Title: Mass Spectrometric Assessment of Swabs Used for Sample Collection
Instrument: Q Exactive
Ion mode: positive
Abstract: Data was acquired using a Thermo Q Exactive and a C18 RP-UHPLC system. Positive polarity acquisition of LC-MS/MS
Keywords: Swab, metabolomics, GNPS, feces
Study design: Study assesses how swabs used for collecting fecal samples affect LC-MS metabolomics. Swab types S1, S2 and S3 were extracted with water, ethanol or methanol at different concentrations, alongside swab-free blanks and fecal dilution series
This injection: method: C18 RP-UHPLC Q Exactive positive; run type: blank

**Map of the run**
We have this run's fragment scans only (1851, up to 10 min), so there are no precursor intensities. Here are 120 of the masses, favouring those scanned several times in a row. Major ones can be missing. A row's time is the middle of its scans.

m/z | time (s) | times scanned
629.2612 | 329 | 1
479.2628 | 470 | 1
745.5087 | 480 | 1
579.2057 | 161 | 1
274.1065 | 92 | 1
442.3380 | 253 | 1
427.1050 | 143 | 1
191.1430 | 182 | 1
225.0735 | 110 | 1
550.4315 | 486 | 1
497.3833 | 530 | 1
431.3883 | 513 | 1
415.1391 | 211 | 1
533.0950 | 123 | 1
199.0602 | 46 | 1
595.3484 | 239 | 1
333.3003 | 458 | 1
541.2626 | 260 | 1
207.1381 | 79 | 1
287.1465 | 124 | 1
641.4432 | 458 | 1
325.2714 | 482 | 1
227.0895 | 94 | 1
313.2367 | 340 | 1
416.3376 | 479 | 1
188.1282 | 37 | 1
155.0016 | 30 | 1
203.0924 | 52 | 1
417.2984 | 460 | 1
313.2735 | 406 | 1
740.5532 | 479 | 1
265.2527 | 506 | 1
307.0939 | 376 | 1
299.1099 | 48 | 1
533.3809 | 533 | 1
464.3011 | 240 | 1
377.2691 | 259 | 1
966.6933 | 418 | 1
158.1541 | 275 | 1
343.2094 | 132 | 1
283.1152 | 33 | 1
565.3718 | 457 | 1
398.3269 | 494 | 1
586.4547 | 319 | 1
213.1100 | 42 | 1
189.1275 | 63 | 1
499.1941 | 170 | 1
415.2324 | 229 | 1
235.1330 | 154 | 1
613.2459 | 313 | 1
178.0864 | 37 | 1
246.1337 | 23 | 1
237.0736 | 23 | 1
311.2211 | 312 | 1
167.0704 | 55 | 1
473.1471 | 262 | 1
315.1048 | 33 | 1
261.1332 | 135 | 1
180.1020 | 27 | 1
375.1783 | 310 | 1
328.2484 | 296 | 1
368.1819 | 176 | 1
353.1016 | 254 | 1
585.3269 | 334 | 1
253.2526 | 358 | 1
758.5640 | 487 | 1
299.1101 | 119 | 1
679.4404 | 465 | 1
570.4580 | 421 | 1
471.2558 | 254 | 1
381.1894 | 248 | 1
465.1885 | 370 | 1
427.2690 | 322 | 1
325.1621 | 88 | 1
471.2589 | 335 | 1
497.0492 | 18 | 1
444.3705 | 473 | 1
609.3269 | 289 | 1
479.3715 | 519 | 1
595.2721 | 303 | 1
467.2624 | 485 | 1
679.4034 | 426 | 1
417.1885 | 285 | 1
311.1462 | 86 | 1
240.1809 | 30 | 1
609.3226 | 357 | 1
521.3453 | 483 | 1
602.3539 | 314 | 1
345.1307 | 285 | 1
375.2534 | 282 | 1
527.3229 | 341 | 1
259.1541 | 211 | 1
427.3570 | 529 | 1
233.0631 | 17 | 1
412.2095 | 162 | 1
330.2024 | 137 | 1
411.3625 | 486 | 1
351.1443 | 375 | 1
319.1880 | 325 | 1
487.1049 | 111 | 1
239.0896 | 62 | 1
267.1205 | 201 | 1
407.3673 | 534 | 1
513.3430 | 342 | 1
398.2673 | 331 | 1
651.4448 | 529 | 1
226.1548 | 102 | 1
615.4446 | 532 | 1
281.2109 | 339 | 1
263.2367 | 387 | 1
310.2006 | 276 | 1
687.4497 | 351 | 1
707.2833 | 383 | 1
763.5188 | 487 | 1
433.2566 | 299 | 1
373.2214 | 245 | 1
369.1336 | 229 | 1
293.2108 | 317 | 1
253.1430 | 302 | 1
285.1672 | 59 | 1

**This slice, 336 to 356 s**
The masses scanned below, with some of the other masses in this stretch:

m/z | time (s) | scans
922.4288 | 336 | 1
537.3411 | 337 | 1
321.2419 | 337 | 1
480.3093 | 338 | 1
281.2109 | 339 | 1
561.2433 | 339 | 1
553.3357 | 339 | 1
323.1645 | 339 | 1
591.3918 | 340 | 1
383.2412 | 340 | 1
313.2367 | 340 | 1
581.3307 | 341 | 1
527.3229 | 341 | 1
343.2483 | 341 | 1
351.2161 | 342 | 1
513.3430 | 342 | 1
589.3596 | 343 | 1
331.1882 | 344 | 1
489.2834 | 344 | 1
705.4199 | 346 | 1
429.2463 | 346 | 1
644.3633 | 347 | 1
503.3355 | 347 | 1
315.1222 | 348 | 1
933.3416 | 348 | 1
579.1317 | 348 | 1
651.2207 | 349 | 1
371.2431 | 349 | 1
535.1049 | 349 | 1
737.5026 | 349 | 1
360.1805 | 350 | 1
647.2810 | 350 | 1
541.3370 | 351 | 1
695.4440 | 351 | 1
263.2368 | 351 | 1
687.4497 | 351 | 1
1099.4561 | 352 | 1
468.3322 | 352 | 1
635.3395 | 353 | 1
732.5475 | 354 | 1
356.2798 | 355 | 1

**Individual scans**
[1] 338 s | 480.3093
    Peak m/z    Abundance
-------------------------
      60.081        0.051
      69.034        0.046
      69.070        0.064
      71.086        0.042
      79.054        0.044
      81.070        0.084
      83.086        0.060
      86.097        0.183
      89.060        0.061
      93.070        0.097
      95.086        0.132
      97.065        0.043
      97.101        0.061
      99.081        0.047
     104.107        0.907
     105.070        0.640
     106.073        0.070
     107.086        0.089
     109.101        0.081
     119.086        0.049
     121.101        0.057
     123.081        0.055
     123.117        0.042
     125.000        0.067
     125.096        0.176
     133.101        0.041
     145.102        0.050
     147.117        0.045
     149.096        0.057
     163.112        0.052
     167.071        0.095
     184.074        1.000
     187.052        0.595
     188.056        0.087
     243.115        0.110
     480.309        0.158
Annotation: Lipid: LPC 15:1 (C23H46NO7P, [M+H]+).
Peak assignments: 60.081 C3H10N+; 69.034 C4H5O+; 69.070 C5H9+; 71.086 C5H11+; 79.054 C6H7+; 81.070 C6H9+; 83.086 C6H11+; 86.097 C5H12N+; 89.060 C4H9O2+; 93.070 C7H9+; 95.086 C7H11+; 97.065 C6H9O+; 97.101 C7H13+; 99.081 C6H11O+; 104.107 C5H14NO+; 105.070 C8H9+; 107.086 C8H11+; 109.101 C8H13+; 119.086 C9H11+; 123.081 C8H11O+; 123.117 C9H15+; 125.000 C2H6O4P+; 133.101 C10H13+; 145.102 C11H13+; 147.117 C11H15+; 149.096 C10H13O+; 163.112 C11H15O+; 167.071 C9H11O3+; 184.074 C5H15NO4P+; 187.052 C8H12O3P+; 243.115 C12H20O3P+; 480.309 C23H47NO7P+ precursor

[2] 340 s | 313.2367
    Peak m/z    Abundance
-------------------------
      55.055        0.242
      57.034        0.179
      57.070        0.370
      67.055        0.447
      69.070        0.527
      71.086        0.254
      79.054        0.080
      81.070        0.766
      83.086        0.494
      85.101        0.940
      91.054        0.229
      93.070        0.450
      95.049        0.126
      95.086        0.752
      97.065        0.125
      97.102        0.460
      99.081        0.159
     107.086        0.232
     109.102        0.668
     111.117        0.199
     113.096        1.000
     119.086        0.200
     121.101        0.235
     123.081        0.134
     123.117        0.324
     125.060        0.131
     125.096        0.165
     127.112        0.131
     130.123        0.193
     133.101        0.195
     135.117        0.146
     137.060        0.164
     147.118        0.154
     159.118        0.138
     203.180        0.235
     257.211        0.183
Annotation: Ion C18H33O4+, likely [M+H]+ of C18H32O4; structure open. (p = 0.71).
Peak assignments: 55.055 C4H7+; 57.034 C3H5O+; 57.070 C4H9+; 67.055 C5H7+; 69.070 C5H9+; 71.086 C5H11+; 79.054 C6H7+; 81.070 C6H9+; 83.086 C6H11+; 85.101 C6H13+; 91.054 C7H7+; 93.070 C7H9+; 95.049 C6H7O+; 95.086 C7H11+; 97.065 C6H9O+; 97.102 C7H13+; 99.081 C6H11O+; 107.086 C8H11+; 109.102 C8H13+; 111.117 C8H15+; 113.096 C7H13O+; 119.086 C9H11+; 123.081 C8H11O+ (loss of C10H22O3); 123.117 C9H15+ (loss of C9H18O4); 125.060 C7H9O2+ (loss of C11H24O2); 127.112 C8H15O+ (loss of C10H18O3); 133.101 C10H13+; 135.117 C10H15+ (loss of C8H18O4); 137.060 C8H9O2+; 147.118 C11H15+; 159.118 C12H15+; 203.180 C15H23+; 257.211 C15H29O3+ (loss of C3H4O)

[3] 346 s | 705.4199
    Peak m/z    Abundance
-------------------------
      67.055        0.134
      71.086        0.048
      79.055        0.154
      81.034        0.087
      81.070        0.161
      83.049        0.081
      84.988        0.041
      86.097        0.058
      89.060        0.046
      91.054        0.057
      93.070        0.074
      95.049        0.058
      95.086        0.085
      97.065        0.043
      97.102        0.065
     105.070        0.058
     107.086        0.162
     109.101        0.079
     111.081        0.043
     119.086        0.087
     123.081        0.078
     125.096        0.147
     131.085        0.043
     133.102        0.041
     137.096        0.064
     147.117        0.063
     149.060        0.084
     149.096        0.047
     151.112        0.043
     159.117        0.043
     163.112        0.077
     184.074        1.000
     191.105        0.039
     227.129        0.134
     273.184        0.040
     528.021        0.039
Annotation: Candidate ion formulas, none certain: C39H61O11+, score 0.65. Top candidate: [M+H]+ of C39H60O11. If C39H61O11+: peaks explained: 273.184 C18H25O2+, 227.129 C12H19O4+, 163.112 C11H15O+, 159.117 C12H15+, 151.112 C10H15O+, 149.096 C10H13O+, 149.060 C9H9O2+, 147.117 C11H15+, 137.096 C9H13O+, 133.102 C10H13+, 131.085 C10H11+, 123.081 C8H11O+, 119.086 C9H11+, 111.081 C7H11O+, 109.101 C8H13+, 107.086 C8H11+, 105.070 C8H9+, 97.102 C7H13+, 97.065 C6H9O+, 95.086 C7H11+, 95.049 C6H7O+, 93.070 C7H9+, 91.054 C7H7+, 83.049 C5H7O+, 81.070 C6H9+, 81.034 C5H5O+, 79.055 C6H7+, 71.086 C5H11+, 67.055 C5H7+. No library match.

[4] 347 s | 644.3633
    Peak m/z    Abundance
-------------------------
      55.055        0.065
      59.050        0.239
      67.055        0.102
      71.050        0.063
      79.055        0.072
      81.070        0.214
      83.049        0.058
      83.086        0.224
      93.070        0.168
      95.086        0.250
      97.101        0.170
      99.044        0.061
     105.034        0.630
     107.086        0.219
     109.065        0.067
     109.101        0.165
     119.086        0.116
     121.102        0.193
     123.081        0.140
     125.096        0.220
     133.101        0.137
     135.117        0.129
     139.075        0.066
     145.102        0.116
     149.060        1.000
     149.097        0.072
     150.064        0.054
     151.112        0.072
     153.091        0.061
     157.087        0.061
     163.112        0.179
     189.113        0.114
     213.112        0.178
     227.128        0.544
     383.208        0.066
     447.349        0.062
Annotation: Ion formula probably C32H54NO12+. (p = 0.56).
Peak assignments: 55.055 C4H7+; 59.050 C3H7O+; 67.055 C5H7+; 71.050 C4H7O+; 79.055 C6H7+; 81.070 C6H9+; 83.049 C5H7O+; 83.086 C6H11+; 93.070 C7H9+; 95.086 C7H11+; 97.101 C7H13+; 99.044 C5H7O2+; 105.034 C7H5O+; 107.086 C8H11+; 109.065 C7H9O+; 109.101 C8H13+; 119.086 C9H11+; 123.081 C8H11O+; 133.101 C10H13+; 135.117 C10H15+; 139.075 C8H11O2+; 145.102 C11H13+; 149.060 C9H9O2+; 149.097 C10H13O+; 151.112 C10H15O+; 153.091 C9H13O2+; 157.087 C8H13O3+; 163.112 C11H15O+; 189.113 C9H17O4+; 213.112 C11H17O4+; 227.128 C12H19O4+; 383.208 C20H31O7+; 447.349 C28H47O4+ (loss of C4H7NO8)

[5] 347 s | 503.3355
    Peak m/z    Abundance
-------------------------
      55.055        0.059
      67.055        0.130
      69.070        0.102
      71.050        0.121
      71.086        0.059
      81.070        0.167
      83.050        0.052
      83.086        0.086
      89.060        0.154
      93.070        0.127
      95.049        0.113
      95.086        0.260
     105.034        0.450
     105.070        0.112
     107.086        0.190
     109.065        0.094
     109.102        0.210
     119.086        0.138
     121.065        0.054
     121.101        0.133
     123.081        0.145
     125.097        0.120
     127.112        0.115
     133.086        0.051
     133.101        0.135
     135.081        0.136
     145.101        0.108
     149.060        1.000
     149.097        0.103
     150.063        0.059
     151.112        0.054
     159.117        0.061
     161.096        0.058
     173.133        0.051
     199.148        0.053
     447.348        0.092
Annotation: Ion formula probably C30H47O6+. This scan alone may not settle the call. (p = 0.68).
Peak assignments: 55.055 C4H7+; 67.055 C5H7+; 69.070 C5H9+; 71.050 C4H7O+; 71.086 C5H11+; 81.070 C6H9+; 83.050 C5H7O+; 83.086 C6H11+; 93.070 C7H9+; 95.049 C6H7O+; 95.086 C7H11+; 105.034 C7H5O+; 105.070 C8H9+; 107.086 C8H11+; 109.065 C7H9O+; 109.102 C8H13+; 119.086 C9H11+; 121.065 C8H9O+; 123.081 C8H11O+; 127.112 C8H15O+; 133.101 C10H13+; 135.081 C9H11O+; 145.101 C11H13+; 149.060 C9H9O2+; 149.097 C10H13O+; 151.112 C10H15O+; 159.117 C12H15+; 161.096 C11H13O+; 173.133 C13H17+; 199.148 C15H19+; 447.348 C28H47O4+ (loss of C2O2)

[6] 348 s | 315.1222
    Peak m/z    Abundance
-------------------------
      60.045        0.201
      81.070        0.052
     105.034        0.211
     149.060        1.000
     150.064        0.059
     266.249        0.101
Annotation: Likely Diethylene glycol dibenzoate, O=C(OCCOCCOC(=O)c1ccccc1)c1ccccc1 (C18H18O5, [M+H]+). (p = 0.80).
Peak assignments: 81.070 C6H9+; 105.034 C7H5O+ benzoyl; 149.060 C9H9O2+ (*CCOC(=O)c1ccccc1)
Structure candidates for C18H18O5 [M+H]+, most likely first: Diethylene glycol dibenzoate, O=C(OCCOCCOC(=O)c1ccccc1)c1ccccc1 0.80; other 0.20

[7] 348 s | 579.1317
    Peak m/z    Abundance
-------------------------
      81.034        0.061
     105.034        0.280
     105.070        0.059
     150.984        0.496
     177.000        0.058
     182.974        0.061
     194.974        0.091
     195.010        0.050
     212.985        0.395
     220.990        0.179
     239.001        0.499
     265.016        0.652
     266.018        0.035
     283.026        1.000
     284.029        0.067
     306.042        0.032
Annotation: Small ions: 105.070 C8H9+, 81.034 C5H5O+. No formula scored well. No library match.

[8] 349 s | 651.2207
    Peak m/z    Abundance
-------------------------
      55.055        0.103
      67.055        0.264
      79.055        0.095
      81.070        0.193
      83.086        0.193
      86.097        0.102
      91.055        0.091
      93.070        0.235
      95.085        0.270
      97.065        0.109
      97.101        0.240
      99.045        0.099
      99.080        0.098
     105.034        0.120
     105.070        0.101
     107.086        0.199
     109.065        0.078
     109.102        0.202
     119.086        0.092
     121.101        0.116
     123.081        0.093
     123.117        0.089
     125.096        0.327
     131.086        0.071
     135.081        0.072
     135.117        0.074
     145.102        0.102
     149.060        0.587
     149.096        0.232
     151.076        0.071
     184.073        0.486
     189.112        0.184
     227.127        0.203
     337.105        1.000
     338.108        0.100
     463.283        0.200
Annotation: Appears at about the same time as scan 6, and the two masses fit one molecule, C18H18O5, as [M+H]+ there and [2M+Na]+ here. Going by this scan only: Small ions: 149.096 C10H13O+, 145.102 C11H13+, 135.117 C10H15+, 135.081 C9H11O+, 131.086 C10H11+, 123.117 C9H15+, 123.081 C8H11O+, 119.086 C9H11+, 109.102 C8H13+, 109.065 C7H9O+, 107.086 C8H11+, 105.070 C8H9+, 99.080 C6H11O+, 99.045 C5H7O2+, 97.101 C7H13+, 97.065 C6H9O+, 95.085 C7H11+, 93.070 C7H9+, 91.055 C7H7+, 86.097 C5H12N+, 83.086 C6H11+, 81.070 C6H9+, 79.055 C6H7+, 67.055 C5H7+, 55.055 C4H7+. No formula scored well. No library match.

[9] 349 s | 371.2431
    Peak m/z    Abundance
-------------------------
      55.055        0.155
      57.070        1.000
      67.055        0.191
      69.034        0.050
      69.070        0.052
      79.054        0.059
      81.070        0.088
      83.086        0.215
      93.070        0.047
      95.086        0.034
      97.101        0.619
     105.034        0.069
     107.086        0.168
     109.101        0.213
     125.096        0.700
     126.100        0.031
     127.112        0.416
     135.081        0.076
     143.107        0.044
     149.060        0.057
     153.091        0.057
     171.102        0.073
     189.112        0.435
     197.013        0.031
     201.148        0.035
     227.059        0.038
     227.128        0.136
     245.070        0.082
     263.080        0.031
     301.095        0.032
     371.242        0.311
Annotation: Ion formula probably C20H35O6+. (p = 0.88).
Peak assignments: 55.055 C4H7+; 57.070 C4H9+; 67.055 C5H7+; 69.034 C4H5O+; 69.070 C5H9+; 79.054 C6H7+; 81.070 C6H9+; 83.086 C6H11+; 93.070 C7H9+; 97.101 C7H13+; 105.034 C7H5O+; 107.086 C8H11+; 109.101 C8H13+; 127.112 C8H15O+; 135.081 C9H11O+; 143.107 C8H15O2+; 149.060 C9H9O2+; 153.091 C9H13O2+; 171.102 C9H15O3+; 189.112 C9H17O4+ (loss of C11H18O2); 227.128 C12H19O4+ (loss of C8H16O2); 371.242 C20H35O6+ precursor

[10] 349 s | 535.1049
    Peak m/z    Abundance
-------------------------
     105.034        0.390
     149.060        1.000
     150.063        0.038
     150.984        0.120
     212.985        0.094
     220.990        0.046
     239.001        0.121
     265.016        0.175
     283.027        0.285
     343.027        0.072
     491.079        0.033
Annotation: Candidate ion formulas, none certain: C28H23O9S+, score 0.16. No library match.

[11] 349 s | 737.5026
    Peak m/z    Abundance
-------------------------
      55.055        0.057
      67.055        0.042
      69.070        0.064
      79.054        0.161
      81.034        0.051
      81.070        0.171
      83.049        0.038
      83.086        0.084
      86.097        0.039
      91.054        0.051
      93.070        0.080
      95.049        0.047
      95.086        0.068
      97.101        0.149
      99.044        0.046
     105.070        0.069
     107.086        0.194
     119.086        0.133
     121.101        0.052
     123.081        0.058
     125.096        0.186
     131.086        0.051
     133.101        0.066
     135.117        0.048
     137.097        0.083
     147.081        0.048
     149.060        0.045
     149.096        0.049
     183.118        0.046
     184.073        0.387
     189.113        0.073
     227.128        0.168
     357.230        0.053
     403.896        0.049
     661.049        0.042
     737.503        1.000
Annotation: Small ions: 149.096 C10H13O+, 137.097 C9H13O+, 135.117 C10H15+, 133.101 C10H13+, 131.086 C10H11+, 123.081 C8H11O+, 119.086 C9H11+, 107.086 C8H11+, 105.070 C8H9+, 99.044 C5H7O2+, 97.101 C7H13+, 95.086 C7H11+, 95.049 C6H7O+, 93.070 C7H9+, 91.054 C7H7+, 86.097 C5H12N+, 83.086 C6H11+, 83.049 C5H7O+, 81.070 C6H9+, 81.034 C5H5O+, 79.054 C6H7+, 69.070 C5H9+, 67.055 C5H7+, 55.055 C4H7+. No formula scored well. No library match.

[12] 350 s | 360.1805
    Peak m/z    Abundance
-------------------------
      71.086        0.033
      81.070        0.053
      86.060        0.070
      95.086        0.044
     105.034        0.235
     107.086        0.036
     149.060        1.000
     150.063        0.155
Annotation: Ion formula probably C20H26NO5+. (p = 0.53).
Peak assignments: 81.070 C6H9+; 86.060 C4H8NO+; 95.086 C7H11+; 105.034 C7H5O+; 149.060 C9H9O2+

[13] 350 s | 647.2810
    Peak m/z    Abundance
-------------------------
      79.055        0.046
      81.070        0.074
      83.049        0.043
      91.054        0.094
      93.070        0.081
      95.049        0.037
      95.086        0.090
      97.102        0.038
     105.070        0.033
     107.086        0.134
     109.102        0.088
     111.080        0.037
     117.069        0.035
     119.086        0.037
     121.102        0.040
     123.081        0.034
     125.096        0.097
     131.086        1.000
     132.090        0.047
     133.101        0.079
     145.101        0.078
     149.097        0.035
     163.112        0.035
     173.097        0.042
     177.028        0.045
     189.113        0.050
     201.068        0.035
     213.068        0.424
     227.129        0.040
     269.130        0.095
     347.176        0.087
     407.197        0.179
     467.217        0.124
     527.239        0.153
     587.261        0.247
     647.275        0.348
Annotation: Mass differences fit C2H4O2 to 587.261, C6H12O6 to 467.217. Small ions: 145.101 C11H13+, 133.101 C10H13+, 131.086 C10H11+, 109.102 C8H13+, 107.086 C8H11+, 95.086 C7H11+, 93.070 C7H9+, 91.054 C7H7+, 81.070 C6H9+. No formula scored well. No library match.

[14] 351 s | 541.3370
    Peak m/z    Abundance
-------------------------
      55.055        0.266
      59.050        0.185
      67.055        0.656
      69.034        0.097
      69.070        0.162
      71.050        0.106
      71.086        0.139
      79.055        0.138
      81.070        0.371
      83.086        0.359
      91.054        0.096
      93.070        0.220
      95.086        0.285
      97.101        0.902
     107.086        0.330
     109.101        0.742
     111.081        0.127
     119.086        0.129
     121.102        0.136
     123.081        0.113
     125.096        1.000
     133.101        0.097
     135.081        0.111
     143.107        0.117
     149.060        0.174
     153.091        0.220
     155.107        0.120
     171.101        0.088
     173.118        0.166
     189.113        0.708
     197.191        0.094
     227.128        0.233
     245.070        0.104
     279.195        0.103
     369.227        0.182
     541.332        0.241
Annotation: Candidate ion formulas, none certain: C29H49O9+, score 0.82. If C29H49O9+: fragments: 369.227 C20H33O6+, 279.195 C17H27O3+, 227.128 C12H19O4+, 197.191 C13H25O+, 189.113 C9H17O4+, 173.118 C9H17O3+, 171.101 C9H15O3+, 155.107 C9H15O2+, 153.091 C9H13O2+, 149.060 C9H9O2+, 143.107 C8H15O2+, 135.081 C9H11O+, 133.101 C10H13+, 123.081 C8H11O+, 119.086 C9H11+, 111.081 C7H11O+, 109.101 C8H13+, 107.086 C8H11+, 97.101 C7H13+, 95.086 C7H11+, 93.070 C7H9+, 91.054 C7H7+, 83.086 C6H11+, 81.070 C6H9+, 79.055 C6H7+, 71.086 C5H11+, 71.050 C4H7O+, 69.070 C5H9+, 69.034 C4H5O+, 67.055 C5H7+, 59.050 C3H7O+, 55.055 C4H7+. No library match.

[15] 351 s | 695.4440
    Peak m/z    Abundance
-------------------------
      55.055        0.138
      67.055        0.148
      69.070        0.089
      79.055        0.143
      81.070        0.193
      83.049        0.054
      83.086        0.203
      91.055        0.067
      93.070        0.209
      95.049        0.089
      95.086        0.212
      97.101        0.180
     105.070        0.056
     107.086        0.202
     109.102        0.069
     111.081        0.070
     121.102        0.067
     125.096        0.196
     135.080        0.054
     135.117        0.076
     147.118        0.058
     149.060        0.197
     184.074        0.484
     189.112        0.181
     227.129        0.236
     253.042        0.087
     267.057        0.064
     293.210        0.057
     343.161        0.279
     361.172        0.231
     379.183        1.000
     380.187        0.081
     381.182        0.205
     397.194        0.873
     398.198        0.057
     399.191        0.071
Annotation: Small ions: 147.118 C11H15+, 135.117 C10H15+, 111.081 C7H11O+, 109.102 C8H13+, 107.086 C8H11+, 105.070 C8H9+, 97.101 C7H13+, 95.086 C7H11+, 95.049 C6H7O+, 93.070 C7H9+, 91.055 C7H7+, 83.086 C6H11+, 83.049 C5H7O+, 81.070 C6H9+, 79.055 C6H7+, 69.070 C5H9+, 67.055 C5H7+, 55.055 C4H7+. Candidate ion formulas, none certain: C42H64O6P+, score 0.22. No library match.

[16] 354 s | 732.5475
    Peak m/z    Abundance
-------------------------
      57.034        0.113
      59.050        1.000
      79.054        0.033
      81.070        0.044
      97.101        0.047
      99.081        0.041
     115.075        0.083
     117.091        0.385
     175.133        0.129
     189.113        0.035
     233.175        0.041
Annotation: PPG (12), CC(O)COC(C)COC(C)COC(C)COC(C)COC(C)COC(C)COC(C)COC(C)COC(C)COC(C)COC(C)CO; C36H74O13, [M+NH4]+. No standard was run. (p = 0.93). Class: Organooxygen compounds.
Peak assignments: 57.034 C3H5O+; 59.050 C3H7O+; 81.070 C6H9+; 97.101 C7H13+; 99.081 C6H11O+; 115.075 C6H11O2+; 117.091 C6H13O2+; 175.133 C9H19O3+; 233.175 C12H25O4+
Structure candidates for C36H74O13 [M+NH4]+, most likely first: PPG (12), CC(O)COC(C)COC(C)COC(C)COC(C)COC(C)COC(C)COC(C)COC(C)COC(C)COC(C)COC(C)CO 0.93; other 0.07

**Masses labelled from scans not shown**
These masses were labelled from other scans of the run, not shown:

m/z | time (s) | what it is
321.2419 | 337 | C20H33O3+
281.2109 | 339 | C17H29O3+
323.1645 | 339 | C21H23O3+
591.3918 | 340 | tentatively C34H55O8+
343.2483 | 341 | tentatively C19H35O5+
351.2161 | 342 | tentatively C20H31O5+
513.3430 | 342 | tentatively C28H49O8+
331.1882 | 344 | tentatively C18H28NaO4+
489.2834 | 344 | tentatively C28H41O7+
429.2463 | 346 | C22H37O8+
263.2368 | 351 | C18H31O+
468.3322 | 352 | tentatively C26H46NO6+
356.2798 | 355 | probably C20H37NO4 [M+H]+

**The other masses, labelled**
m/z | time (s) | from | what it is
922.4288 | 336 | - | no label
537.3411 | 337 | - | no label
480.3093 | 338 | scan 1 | LPC 15:1, C23H46NO7P [M+H]+
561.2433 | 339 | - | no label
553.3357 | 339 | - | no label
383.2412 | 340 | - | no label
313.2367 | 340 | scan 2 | probably C18H32O4 [M+H]+
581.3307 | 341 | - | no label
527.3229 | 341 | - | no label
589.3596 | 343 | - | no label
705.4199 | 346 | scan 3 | no label
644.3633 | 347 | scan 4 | tentatively C32H54NO12+
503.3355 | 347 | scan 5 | tentatively C30H47O6+
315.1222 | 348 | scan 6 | likely Diethylene glycol dibenzoate, C18H18O5 [M+H]+, usually a lab contaminant
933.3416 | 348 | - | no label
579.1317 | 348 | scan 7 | no label
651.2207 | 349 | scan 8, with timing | probably [2M+Na]+ of the molecule that gives 315.1222 (likely Diethylene glycol dibenzoate), usually a lab contaminant
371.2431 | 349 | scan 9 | tentatively C20H35O6+
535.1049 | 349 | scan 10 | no label
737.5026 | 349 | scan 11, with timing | probably [M+Na]+ of the molecule that gives 732.5475 (PPG (12)), usually a lab contaminant
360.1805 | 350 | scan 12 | tentatively C20H26NO5+
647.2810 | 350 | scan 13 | no label
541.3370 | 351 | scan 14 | no label
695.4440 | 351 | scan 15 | no label
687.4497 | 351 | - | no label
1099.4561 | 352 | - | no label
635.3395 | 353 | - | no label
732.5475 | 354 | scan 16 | PPG (12), C36H74O13 [M+NH4]+, usually a lab contaminant

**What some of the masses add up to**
- At 348 s, 2 masses probably come from one molecule, likely Diethylene glycol dibenzoate (C18H18O5), usually a lab contaminant: 315.1222 [M+H]+ and 651.2207 [2M+Na]+.
- At 354 s, 2 masses probably come from one molecule, PPG (12) (C36H74O13), usually a lab contaminant: 732.5475 [M+NH4]+ and 737.5026 [M+Na]+.